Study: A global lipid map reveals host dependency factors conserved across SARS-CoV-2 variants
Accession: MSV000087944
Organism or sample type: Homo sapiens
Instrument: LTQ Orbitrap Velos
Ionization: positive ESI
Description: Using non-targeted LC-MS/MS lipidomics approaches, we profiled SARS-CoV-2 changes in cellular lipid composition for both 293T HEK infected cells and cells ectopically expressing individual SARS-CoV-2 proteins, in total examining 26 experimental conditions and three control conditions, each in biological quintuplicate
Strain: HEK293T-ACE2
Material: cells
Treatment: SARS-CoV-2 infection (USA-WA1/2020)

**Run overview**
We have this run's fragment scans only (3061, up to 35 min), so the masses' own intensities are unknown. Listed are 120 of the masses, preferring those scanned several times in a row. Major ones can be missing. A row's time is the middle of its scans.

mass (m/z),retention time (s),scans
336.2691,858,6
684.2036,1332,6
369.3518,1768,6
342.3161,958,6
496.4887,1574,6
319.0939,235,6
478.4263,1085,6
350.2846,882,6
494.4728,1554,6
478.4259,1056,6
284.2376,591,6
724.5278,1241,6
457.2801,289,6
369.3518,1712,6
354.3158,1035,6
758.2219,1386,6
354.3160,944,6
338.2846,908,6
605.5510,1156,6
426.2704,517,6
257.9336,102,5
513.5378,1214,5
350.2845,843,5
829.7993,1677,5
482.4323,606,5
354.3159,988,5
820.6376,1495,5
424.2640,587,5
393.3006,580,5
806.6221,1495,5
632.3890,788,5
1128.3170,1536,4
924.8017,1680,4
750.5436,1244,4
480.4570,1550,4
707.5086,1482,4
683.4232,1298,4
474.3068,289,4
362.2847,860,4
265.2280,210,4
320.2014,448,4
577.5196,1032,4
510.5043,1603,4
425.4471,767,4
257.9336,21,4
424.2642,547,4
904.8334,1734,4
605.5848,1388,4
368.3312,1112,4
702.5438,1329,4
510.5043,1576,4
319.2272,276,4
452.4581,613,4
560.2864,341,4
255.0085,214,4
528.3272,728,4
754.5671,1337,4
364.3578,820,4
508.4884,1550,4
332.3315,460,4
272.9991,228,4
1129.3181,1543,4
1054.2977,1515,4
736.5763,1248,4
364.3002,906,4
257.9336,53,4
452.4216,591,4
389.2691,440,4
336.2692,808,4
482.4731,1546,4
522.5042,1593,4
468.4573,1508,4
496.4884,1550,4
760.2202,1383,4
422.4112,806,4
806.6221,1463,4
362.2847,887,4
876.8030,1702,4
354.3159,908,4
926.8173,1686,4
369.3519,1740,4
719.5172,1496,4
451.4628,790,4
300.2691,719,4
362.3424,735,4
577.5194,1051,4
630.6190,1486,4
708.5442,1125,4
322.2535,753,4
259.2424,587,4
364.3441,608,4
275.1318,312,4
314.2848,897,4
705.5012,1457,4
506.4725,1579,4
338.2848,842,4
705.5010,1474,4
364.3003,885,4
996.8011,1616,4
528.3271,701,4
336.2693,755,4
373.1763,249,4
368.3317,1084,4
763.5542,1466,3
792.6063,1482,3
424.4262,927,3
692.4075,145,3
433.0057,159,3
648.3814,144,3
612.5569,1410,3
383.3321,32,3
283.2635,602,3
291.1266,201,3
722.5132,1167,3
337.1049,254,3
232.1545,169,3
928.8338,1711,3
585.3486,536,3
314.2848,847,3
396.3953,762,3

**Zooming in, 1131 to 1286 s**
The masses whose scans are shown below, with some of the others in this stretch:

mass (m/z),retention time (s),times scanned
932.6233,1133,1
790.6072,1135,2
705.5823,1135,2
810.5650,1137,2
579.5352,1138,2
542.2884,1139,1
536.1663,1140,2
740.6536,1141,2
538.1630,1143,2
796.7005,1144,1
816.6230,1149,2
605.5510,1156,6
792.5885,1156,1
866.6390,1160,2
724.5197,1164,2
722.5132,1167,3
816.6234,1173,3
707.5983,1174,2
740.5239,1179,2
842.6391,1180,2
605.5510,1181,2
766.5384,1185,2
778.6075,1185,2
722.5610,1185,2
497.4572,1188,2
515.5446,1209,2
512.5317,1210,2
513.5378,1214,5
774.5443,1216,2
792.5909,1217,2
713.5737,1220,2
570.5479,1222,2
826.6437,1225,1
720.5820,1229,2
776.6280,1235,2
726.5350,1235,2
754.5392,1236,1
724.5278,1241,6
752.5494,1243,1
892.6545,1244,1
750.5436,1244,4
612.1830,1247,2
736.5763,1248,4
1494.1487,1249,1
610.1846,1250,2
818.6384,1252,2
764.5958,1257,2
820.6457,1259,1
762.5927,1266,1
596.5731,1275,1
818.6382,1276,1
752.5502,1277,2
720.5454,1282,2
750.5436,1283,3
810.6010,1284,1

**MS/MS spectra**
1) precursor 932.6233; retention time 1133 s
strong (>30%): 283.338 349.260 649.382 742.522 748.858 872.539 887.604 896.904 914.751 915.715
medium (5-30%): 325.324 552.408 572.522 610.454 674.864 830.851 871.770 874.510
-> Ion formula probably C49H91NO13P+.

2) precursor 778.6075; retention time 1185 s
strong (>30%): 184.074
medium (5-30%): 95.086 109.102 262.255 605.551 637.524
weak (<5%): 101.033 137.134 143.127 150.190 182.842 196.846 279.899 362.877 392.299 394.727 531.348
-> Small ions: 109.102 C8H13+, 95.086 C7H11+.

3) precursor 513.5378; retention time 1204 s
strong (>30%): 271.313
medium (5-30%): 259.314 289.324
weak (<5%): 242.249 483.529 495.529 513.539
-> Likely inorganic or metal-containing ion. This scan alone may not settle the call.

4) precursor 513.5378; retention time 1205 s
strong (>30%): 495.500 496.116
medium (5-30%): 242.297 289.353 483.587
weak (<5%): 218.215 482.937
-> Likely inorganic or metal-containing ion. This scan alone may not settle the call.

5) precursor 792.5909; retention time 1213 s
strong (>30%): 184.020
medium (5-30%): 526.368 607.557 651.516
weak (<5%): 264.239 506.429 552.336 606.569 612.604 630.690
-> Ion formula probably C46H83NO7P+. This scan alone may not settle the call. Some main peaks are unassigned, so the spectrum may be mixed.

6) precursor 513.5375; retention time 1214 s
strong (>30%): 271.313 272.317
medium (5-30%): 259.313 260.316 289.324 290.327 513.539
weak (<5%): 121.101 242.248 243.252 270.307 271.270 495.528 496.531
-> Likely inorganic or metal-containing ion. This scan alone may not settle the call.

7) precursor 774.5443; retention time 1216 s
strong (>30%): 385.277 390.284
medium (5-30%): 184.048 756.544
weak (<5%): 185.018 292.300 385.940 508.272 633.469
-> Ion formula probably C45H77NO7P+. This scan alone may not settle the call.

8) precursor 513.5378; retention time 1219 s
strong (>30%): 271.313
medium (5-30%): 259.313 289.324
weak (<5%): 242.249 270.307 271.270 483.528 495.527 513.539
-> Likely inorganic or metal-containing ion. This scan alone may not settle the call.

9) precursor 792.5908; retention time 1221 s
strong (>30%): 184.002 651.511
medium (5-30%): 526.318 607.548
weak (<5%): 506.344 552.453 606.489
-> Ion formula probably C46H83NO7P+. This scan alone may not settle the call.

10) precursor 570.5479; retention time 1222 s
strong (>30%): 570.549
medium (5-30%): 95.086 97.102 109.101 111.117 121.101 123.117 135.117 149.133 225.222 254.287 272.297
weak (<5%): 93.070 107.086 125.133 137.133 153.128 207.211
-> Ion formula probably C35H72NO4+. This scan alone may not settle the call.
Peaks:
  93.070 C7H9+
  95.086 C7H11+
  97.102 C7H13+
  107.086 C8H11+
  109.101 C8H13+
  111.117 C8H15+
  121.101 C9H13+
  123.117 C9H15+
  125.133 C9H17+
  135.117 C10H15+
  137.133 C10H17+
  149.133 C11H17+
  153.128 C10H17O+
  207.211 C15H27+
  225.222 C15H29O+
  570.549 precursor

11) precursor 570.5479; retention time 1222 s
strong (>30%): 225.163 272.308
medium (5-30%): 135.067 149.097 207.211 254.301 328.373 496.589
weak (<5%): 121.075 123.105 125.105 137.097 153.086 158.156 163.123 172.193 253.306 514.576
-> Ion formula probably C35H72NO4+. This scan alone may not settle the call. Some main peaks are unassigned, so the spectrum may be mixed.

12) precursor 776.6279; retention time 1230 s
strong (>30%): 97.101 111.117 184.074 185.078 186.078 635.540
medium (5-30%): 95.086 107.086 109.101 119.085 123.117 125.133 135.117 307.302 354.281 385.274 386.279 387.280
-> Small ions: 135.117 C10H15+, 125.133 C9H17+, 123.117 C9H15+, 119.085 C9H11+, 111.117 C8H15+, 109.101 C8H13+, 107.086 C8H11+, 97.101 C7H13+, 95.086 C7H11+.

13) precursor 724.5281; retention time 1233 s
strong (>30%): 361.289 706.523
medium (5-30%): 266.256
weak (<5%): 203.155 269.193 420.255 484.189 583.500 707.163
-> Ion formula probably C41H75NO7P+. Class: Glycerophospholipids. This scan alone may not settle the call.

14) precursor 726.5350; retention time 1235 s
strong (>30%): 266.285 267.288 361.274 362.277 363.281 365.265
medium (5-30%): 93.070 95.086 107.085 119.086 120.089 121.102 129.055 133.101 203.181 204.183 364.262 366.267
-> The ion is C41H75NO7P+. Class: Glycerophospholipids. The selected precursor is its M+2 isotope peak.

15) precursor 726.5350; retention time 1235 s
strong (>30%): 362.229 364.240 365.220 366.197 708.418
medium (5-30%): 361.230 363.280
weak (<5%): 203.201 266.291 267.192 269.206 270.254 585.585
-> The ion is C41H75NO7P+. The selected precursor is its M+2 isotope peak.

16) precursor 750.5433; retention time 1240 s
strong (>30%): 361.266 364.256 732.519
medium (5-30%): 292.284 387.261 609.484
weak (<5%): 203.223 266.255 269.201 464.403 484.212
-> Ion formula probably C43H77NO7P+.

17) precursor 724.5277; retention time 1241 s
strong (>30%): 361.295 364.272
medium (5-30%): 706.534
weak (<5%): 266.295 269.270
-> Ion formula probably C41H75NO7P+. This scan alone may not settle the call.

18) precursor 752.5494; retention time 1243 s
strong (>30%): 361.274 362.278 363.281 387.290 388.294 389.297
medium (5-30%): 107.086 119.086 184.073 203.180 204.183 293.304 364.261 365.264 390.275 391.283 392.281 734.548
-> Ion formula probably C43H77NO7P+. The selected precursor is its M+2 isotope peak.

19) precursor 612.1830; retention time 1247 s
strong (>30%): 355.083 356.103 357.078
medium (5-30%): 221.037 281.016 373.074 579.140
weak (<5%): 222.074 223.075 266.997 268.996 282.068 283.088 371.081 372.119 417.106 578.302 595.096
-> Tentative formulas, best first: C29H30N3O12+ 0.11.

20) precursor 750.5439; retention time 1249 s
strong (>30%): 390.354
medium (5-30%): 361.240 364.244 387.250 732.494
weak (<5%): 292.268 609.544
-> Ion formula probably C43H77NO7P+. This scan alone may not settle the call. Some main peaks are unassigned, so the spectrum may be mixed.

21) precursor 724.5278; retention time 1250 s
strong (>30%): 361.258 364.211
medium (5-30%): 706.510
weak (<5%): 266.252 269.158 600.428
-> Ion formula probably C41H75NO7P+. This scan alone may not settle the call.

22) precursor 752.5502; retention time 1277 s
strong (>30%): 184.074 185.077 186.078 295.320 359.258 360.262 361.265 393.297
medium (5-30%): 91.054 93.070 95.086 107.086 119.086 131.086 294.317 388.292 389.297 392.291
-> Small ions: 131.086 C10H11+, 119.086 C9H11+, 107.086 C8H11+, 95.086 C7H11+, 93.070 C7H9+, 91.054 C7H7+.

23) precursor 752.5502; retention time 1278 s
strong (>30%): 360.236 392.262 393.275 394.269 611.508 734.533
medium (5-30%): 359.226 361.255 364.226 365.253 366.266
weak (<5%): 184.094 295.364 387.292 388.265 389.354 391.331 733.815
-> The ion is C43H77NO7P+. The selected precursor is its M+2 isotope peak.

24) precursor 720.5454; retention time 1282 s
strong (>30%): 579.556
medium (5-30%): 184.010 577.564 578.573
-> Ion formula probably C39H77NO8P+. The selected precursor is its M+2 isotope peak.

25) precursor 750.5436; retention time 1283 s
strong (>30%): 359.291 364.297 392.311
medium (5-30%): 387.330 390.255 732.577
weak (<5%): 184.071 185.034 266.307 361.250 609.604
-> Ion formula probably C43H77NO7P+. This scan alone may not settle the call.

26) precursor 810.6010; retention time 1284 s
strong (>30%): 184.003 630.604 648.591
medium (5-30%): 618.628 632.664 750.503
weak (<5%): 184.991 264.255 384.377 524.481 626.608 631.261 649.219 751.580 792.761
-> Likely the lipid PC 38:4 (C46H84NO8P, [M+H]+).
Peaks:
  630.604 C38H80NO5+ (C8H5O3P lost)
  648.591 C41H78NO4+ (C5H7O4P lost)

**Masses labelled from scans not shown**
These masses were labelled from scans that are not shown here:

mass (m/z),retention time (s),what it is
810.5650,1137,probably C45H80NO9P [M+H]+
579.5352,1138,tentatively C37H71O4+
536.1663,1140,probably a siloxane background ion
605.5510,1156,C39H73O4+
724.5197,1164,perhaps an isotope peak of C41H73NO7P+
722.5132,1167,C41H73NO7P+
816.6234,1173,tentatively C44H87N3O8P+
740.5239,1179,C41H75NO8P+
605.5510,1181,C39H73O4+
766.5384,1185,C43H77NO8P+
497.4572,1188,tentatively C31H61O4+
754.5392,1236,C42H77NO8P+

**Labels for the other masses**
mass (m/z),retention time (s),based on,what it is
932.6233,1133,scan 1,tentatively C49H91NO13P+
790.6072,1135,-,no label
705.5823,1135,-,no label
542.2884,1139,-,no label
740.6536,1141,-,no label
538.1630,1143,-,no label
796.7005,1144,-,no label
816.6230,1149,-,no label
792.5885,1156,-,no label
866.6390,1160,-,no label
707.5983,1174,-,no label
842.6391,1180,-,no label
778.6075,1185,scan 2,no label
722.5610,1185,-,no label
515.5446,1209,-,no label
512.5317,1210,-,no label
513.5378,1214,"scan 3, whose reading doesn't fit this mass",no label
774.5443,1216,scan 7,tentatively C45H77NO7P+
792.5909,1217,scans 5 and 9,tentatively C46H83NO7P+ (the spectrum may be mixed)
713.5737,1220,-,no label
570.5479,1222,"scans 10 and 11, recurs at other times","tentatively C35H72NO4+ (perhaps background, or a peak's tail)"
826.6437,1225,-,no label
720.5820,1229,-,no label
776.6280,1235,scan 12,no label
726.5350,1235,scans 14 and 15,perhaps an isotope peak of C41H75NO7P+
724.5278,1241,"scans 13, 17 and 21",tentatively C41H75NO7P+
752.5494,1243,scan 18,perhaps an isotope peak of C43H77NO7P+
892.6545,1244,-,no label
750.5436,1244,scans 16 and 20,tentatively C43H77NO7P+
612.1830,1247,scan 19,no label
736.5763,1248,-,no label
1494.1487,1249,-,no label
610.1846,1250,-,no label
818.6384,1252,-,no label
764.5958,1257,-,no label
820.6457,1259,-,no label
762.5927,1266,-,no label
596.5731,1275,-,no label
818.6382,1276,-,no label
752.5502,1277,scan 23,perhaps an isotope peak of C43H77NO7P+
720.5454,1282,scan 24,perhaps an isotope peak of C39H77NO8P+
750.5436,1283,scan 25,tentatively C43H77NO7P+
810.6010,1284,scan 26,"likely PC 38:4, C46H84NO8P [M+H]+"